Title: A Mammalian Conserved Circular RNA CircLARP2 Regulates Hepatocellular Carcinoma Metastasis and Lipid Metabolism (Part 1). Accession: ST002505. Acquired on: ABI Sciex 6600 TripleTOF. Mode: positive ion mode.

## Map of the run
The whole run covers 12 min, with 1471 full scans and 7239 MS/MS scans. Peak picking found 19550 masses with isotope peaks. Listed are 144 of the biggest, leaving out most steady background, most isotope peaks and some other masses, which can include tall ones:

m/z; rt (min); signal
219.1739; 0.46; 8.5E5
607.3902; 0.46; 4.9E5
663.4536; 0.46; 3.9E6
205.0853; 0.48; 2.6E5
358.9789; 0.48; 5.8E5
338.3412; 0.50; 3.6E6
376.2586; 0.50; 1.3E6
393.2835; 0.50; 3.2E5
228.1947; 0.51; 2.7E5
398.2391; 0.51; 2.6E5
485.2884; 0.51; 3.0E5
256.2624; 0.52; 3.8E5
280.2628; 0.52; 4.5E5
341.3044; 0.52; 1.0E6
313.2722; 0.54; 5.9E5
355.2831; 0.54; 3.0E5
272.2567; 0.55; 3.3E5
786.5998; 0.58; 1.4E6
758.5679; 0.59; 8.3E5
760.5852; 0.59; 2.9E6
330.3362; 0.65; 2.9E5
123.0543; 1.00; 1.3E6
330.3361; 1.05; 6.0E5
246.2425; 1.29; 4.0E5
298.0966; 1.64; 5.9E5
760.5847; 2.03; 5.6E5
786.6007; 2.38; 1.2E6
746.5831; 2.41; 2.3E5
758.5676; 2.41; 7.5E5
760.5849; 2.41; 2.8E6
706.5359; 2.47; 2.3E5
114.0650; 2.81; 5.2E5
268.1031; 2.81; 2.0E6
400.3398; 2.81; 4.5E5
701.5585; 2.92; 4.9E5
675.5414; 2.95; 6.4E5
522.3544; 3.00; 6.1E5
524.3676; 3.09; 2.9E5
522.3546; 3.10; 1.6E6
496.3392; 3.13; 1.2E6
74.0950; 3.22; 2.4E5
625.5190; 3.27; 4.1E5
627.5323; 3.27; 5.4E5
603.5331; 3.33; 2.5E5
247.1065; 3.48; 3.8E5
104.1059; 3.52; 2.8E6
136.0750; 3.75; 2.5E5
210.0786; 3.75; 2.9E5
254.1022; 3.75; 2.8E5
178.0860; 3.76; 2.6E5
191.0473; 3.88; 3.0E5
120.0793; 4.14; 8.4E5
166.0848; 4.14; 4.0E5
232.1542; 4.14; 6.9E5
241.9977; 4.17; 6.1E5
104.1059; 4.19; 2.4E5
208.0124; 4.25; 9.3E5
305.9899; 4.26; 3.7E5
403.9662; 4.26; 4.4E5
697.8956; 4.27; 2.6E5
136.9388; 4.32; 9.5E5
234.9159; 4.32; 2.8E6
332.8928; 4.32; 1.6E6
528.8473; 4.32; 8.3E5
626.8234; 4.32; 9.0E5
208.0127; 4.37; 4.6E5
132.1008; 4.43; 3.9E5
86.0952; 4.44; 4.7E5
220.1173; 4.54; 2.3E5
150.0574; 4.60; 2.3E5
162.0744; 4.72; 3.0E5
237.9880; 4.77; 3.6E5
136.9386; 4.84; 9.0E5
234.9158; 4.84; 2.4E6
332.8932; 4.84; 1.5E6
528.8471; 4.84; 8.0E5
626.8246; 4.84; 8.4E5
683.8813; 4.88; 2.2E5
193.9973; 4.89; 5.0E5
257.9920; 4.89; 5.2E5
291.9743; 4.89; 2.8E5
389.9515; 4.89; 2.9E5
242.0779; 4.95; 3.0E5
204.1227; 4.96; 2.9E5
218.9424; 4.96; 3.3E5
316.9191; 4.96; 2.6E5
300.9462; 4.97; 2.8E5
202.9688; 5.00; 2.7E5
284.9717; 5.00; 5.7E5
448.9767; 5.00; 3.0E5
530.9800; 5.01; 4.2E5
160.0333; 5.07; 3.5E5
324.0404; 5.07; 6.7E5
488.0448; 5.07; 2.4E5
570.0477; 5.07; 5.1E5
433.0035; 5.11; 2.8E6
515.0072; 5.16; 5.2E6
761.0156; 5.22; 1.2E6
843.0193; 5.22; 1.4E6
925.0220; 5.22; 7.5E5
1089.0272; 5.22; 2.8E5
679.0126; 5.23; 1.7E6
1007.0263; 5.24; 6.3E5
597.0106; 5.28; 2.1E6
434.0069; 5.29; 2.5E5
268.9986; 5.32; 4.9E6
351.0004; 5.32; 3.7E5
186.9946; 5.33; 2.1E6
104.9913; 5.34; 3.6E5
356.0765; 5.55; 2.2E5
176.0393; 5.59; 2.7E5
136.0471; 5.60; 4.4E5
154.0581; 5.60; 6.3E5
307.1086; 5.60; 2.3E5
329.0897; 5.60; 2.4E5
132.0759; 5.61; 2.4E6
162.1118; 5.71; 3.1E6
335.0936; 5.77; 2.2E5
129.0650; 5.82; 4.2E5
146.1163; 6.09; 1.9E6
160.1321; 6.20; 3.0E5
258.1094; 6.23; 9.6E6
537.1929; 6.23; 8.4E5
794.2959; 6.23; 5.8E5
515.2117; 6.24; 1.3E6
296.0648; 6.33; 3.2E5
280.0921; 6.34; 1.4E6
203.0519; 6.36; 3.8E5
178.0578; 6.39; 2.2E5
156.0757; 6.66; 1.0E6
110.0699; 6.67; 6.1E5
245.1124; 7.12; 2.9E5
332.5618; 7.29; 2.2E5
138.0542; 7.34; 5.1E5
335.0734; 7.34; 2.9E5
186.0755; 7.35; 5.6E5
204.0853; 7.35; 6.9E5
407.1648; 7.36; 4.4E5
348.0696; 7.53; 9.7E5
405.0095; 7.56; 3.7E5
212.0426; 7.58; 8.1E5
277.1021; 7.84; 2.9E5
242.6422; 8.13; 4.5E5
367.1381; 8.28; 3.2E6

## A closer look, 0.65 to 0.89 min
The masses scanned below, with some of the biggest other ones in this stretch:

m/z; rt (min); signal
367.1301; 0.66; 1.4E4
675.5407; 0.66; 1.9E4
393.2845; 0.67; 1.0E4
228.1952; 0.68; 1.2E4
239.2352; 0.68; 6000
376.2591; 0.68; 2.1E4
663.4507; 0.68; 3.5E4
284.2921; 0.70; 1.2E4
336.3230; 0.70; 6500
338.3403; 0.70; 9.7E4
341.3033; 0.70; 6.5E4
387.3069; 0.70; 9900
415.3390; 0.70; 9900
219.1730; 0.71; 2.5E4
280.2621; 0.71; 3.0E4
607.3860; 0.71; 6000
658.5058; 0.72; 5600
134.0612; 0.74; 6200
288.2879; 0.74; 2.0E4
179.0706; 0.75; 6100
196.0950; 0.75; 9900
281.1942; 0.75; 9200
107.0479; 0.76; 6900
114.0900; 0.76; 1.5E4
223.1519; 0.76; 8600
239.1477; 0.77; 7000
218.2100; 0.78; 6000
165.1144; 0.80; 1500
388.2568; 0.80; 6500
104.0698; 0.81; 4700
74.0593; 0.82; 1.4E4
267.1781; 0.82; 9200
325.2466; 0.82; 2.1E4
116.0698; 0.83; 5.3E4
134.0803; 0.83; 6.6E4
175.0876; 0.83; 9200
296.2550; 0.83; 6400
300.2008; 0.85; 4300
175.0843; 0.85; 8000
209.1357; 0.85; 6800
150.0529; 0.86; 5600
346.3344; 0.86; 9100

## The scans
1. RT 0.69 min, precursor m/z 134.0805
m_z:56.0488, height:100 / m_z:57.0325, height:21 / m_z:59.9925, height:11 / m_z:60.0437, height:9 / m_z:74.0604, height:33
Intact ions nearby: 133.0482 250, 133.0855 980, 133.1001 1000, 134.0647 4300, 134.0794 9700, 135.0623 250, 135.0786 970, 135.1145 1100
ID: Ion C5H12NO3+, likely [M+H]+ of C5H11NO3; structure open. (p = 0.99). Likely class: Carboxylic acids and derivatives.
Assigned peaks: 74.0604 C3H8NO+ (C2H4O2 lost); 60.0437 C2H6NO+ (C3H6O2 lost); 57.0325 C3H5O+ (C2H7NO2 lost); 56.0488 C3H6N+ (C2H6O3 lost)
Possible structures for C5H11NO3 [M+H]+ (probability): methyl (2S,3S)-2-amino-3-hydroxybutanoate, COC(=O)C(N)C(C)O 0.19; N-(1,1-dihydroxypropan-2-yl)acetamide, CC(=O)NC(C)C(O)O 0.15; none of these 0.66

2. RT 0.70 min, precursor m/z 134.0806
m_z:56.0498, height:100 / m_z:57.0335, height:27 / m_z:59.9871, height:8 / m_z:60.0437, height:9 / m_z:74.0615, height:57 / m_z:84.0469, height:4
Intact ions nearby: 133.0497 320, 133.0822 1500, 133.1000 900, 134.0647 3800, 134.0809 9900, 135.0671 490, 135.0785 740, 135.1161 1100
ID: The ion is C5H12NO3+. This ion alone may not settle the call. (p = 0.97).
Assigned peaks: 60.0437 C2H6NO+ (C3H6O2 lost); 57.0335 C3H5O+ (C2H7NO2 lost); 56.0498 C3H6N+ (C2H6O3 lost)

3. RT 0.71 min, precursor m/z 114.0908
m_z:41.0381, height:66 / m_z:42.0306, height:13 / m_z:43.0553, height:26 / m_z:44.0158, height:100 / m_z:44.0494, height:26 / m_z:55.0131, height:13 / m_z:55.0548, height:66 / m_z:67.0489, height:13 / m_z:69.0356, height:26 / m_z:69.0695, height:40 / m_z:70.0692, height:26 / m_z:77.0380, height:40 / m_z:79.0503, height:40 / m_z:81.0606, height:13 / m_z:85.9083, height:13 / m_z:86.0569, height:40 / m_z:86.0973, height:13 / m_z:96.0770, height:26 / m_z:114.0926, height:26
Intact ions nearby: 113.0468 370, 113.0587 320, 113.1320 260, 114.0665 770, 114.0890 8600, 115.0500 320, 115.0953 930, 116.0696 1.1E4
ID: Ion formula probably C6H12NO+. This spectrum alone may not be enough to confirm it.

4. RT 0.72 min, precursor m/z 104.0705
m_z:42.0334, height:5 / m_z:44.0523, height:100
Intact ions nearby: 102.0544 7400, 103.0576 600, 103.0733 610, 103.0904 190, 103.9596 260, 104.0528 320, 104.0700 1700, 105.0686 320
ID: The ion is C4H10NO2+. A better scan would help confirm this. Some main peaks are unassigned, so the spectrum may be mixed.

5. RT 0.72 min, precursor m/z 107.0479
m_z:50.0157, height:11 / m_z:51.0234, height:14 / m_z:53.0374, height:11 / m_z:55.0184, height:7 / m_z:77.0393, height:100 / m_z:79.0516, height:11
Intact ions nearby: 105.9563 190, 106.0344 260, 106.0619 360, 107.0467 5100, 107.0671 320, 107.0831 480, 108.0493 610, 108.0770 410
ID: The ion is C7H7O+. (p = 1.00).
Assigned peaks: 77.0393 C6H5+ (CH2O lost); 55.0184 C3H3O+ (C4H4 lost); 53.0374 C4H5+ (C3H2O lost); 51.0234 C4H3+ (C3H4O lost)

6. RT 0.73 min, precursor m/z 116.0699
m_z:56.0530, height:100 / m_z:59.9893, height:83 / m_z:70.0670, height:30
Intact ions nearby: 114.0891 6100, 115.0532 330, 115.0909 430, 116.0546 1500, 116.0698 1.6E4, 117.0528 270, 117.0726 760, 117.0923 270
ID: The ion is C5H10NO2+. A better scan would help confirm this. Some main peaks are unassigned, so the spectrum may be mixed.

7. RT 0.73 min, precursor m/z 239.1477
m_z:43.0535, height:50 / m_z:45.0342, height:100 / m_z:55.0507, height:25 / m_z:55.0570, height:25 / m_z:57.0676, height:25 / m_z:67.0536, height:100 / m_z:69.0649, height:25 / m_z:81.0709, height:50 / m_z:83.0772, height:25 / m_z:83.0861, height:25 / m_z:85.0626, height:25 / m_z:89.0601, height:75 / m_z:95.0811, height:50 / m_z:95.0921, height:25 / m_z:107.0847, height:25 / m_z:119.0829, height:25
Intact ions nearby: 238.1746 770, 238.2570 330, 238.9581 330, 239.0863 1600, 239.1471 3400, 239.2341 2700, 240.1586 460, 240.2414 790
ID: Ion formula probably C10H23O6+. A better scan would help confirm this. (p = 0.73) The spectrum may be mixed.
Assigned peaks: 107.0847 C8H11+; 89.0601 C4H9O2+; 83.0861 C6H11+; 81.0709 C6H9+; 67.0536 C5H7+; 45.0342 C2H5O+; 43.0535 C3H7+

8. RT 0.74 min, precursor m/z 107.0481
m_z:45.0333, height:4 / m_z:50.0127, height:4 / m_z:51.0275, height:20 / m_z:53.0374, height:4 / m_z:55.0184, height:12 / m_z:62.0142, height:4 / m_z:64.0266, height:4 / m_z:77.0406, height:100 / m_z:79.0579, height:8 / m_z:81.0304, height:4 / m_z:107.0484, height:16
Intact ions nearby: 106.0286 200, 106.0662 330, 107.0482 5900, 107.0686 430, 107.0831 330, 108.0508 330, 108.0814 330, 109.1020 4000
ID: Ion formula probably C7H7O+. Possibly formed in the source.

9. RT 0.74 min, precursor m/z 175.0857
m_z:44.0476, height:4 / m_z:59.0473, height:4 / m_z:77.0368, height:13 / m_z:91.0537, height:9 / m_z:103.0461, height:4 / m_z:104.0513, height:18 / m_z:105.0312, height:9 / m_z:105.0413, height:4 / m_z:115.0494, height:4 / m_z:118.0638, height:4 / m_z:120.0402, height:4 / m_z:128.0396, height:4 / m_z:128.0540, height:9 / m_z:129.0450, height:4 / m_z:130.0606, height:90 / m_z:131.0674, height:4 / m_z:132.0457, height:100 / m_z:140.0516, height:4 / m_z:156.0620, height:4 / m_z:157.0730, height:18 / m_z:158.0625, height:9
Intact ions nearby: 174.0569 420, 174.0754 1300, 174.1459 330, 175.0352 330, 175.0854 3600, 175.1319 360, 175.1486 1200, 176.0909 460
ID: Ion C10H11N2O+, likely [M+H]+ of C10H10N2O; structure open. Some main peaks are unassigned, so the spectrum may be mixed.

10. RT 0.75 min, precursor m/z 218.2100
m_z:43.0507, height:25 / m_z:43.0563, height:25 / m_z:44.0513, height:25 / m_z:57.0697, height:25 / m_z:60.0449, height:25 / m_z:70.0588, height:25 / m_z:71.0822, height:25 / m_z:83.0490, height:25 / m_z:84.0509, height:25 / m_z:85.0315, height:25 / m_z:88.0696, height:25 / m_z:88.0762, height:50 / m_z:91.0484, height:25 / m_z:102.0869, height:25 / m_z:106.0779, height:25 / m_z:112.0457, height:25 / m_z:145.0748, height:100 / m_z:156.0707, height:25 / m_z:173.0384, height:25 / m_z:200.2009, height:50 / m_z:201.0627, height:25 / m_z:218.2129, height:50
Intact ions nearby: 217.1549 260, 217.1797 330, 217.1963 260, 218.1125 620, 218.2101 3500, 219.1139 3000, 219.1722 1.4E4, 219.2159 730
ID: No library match. Formula: undetermined. Neutral losses: H2O to 200.2009. Small ions: 88.0762 C4H10NO+, 60.0449 C2H6NO+, 57.0697 C4H9+.

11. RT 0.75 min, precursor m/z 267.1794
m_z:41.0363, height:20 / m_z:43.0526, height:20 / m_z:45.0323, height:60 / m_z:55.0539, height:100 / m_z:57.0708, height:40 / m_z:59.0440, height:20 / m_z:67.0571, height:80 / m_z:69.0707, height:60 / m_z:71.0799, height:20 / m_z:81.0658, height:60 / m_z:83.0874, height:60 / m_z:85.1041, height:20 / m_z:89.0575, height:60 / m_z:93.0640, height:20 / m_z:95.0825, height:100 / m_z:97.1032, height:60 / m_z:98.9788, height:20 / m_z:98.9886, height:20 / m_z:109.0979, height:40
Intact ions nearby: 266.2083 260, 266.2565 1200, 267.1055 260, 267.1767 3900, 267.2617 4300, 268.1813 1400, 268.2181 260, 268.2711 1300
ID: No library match. Formula: undetermined. Small ions: 69.0707 C5H9+, 57.0708 C4H9+, 55.0539 C4H7+, 45.0323 C2H5O+. The spectrum may be mixed.

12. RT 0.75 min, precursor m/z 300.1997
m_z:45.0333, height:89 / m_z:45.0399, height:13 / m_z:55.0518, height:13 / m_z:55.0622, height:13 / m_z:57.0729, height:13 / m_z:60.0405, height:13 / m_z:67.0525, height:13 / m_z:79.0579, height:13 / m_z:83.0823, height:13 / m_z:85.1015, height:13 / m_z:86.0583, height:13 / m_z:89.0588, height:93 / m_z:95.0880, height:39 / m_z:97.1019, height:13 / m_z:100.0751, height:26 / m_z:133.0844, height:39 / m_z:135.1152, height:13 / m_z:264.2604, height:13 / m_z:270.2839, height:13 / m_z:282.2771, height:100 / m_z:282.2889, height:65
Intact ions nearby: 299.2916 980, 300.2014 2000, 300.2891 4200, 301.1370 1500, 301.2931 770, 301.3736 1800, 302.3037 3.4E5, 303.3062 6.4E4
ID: Ion formula probably C12H30NO7+. A better scan would help confirm this. The spectrum may be mixed.

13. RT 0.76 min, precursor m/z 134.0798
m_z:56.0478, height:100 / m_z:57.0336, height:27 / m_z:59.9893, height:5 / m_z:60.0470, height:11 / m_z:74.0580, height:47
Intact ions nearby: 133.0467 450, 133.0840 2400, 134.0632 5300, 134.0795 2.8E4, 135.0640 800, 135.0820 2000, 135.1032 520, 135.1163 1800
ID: The ion is C5H12NO3+. This ion alone may not settle the call.

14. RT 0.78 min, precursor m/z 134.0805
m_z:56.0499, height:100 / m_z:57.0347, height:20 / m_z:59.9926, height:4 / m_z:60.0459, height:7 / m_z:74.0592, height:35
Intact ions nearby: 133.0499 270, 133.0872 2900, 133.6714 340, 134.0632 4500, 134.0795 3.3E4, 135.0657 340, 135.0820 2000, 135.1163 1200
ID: Ion C5H12NO3+, likely [M+H]+ of C5H11NO3; structure open. (p = 0.99). Likely class: Carboxylic acids and derivatives.
Assigned peaks: 74.0592 C3H8NO+ (C2H4O2 lost); 57.0347 C3H5O+ (C2H7NO2 lost); 56.0499 C3H6N+ (C2H6O3 lost)
Possible structures for C5H11NO3 [M+H]+ (probability): methyl (2S,3S)-2-amino-3-hydroxybutanoate, COC(=O)C(N)C(C)O 0.19; N-(1,1-dihydroxypropan-2-yl)acetamide, CC(=O)NC(C)C(O)O 0.15; none of these 0.66

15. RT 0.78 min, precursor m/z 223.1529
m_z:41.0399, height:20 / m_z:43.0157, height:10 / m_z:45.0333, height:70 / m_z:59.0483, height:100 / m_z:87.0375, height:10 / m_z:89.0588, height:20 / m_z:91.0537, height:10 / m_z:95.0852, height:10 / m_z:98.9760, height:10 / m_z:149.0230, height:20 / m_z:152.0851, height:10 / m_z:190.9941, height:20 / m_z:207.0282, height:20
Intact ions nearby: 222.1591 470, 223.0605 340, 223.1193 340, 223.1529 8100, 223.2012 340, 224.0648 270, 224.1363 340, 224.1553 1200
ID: Ion C10H23O5+, likely [M+H]+ of C10H22O5; structure open. (p = 0.96). Likely class: Organooxygen compounds.
Assigned peaks: 95.0852 C7H11+; 91.0537 C7H7+; 89.0588 C4H9O2+; 59.0483 C3H7O+; 45.0333 C2H5O+; 41.0399 C3H5+
Possible structures for C10H22O5 [M+H]+ (probability): Tetraglyme, COCCOCCOCCOCCOC 0.26; COCCOCCCOCCOCCO (in silico) 0.05; CC(O)COC(C)COCCOCCO (in silico) 0.03; none of these 0.66

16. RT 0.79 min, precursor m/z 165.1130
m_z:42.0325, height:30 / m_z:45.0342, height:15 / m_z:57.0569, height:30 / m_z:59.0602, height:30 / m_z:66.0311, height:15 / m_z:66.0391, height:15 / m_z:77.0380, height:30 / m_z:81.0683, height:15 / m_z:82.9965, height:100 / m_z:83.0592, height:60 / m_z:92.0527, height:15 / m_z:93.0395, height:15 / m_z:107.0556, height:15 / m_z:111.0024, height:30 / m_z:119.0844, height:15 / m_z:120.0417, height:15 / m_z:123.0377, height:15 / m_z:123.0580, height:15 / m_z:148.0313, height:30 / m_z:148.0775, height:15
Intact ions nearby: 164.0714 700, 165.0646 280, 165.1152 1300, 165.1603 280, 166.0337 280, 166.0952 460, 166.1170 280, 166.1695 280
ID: Ion formula probably C8H13N4+. This spectrum alone may not be enough to confirm it. Some main peaks are unassigned, so the spectrum may be mixed.

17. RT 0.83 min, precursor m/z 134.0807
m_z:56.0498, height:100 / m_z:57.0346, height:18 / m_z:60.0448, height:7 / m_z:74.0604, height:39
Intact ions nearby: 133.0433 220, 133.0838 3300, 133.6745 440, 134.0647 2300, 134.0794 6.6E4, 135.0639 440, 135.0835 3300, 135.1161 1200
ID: The ion is C5H12NO3+. (p = 1.00). Likely class: Carboxylic acids and derivatives.
Assigned peaks: 74.0604 C3H8NO+ (C2H4O2 lost); 60.0448 C2H6NO+ (C3H6O2 lost); 57.0346 C3H5O+ (C2H7NO2 lost); 56.0498 C3H6N+ (C2H6O3 lost)

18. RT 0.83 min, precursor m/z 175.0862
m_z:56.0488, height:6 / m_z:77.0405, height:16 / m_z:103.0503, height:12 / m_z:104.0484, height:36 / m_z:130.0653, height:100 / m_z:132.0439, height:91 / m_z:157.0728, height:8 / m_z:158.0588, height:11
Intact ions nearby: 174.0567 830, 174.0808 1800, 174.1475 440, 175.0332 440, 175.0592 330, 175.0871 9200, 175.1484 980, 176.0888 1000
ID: The ion is C10H11N2O+. (p = 1.00).
Assigned peaks: 158.0588 C10H8NO+ (NH3 lost); 132.0439 C8H6NO+ (C2H5N lost); 130.0653 C9H8N+ (CH3NO lost); 104.0484 C7H6N+ (C3H5NO lost); 56.0488 C3H6N+

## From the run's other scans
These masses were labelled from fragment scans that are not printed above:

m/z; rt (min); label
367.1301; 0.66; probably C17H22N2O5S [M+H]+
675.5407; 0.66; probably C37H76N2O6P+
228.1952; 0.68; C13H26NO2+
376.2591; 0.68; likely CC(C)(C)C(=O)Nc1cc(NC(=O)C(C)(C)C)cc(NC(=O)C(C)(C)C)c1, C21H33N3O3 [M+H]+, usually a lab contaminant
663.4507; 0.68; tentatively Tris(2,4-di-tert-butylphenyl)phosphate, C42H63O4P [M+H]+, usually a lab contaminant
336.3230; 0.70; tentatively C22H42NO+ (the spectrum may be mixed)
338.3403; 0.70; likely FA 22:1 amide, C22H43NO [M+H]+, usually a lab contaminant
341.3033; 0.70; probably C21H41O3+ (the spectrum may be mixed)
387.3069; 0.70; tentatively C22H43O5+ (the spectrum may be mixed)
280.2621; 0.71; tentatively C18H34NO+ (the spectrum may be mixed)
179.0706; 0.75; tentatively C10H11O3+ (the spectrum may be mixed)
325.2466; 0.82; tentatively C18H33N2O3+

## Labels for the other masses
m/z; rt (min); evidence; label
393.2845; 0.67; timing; probably [M+NH4]+ of the molecule that gives 376.2591 (C21H33N3O3), usually a lab contaminant
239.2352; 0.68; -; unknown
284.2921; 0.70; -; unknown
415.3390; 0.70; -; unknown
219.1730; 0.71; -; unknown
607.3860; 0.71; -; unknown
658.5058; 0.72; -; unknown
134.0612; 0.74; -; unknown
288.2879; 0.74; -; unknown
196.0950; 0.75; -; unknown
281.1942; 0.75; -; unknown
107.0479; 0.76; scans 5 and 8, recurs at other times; C7H7O+ (perhaps background, or a peak's tail)
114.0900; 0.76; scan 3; tentatively C6H12NO+
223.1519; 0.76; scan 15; probably C10H22O5 [M+H]+
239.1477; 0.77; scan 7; tentatively C10H23O6+ (the spectrum may be mixed)
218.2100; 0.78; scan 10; unknown
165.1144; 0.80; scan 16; tentatively C8H13N4+ (the spectrum may be mixed)
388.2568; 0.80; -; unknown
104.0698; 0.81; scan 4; probably C4H10NO2+ (the spectrum may be mixed)
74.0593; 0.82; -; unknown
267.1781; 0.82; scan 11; unknown
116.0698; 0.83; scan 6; probably C5H10NO2+ (the spectrum may be mixed)
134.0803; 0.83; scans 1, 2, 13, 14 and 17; probably C5H11NO3 [M+H]+
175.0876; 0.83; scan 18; C10H11N2O+
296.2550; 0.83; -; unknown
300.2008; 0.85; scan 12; tentatively C12H30NO7+ (the spectrum may be mixed)
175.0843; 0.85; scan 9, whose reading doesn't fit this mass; unknown
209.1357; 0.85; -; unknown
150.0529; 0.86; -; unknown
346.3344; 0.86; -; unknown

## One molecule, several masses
- At 0.68 min, 2 masses probably come from one molecule, likely CC(C)(C)C(=O)Nc1cc(NC(=O)C(C)(C)C)cc(NC(=O)C(C)(C)C)c1 (C21H33N3O3), usually a lab contaminant: 376.2591 [M+H]+ and 393.2845 [M+NH4]+.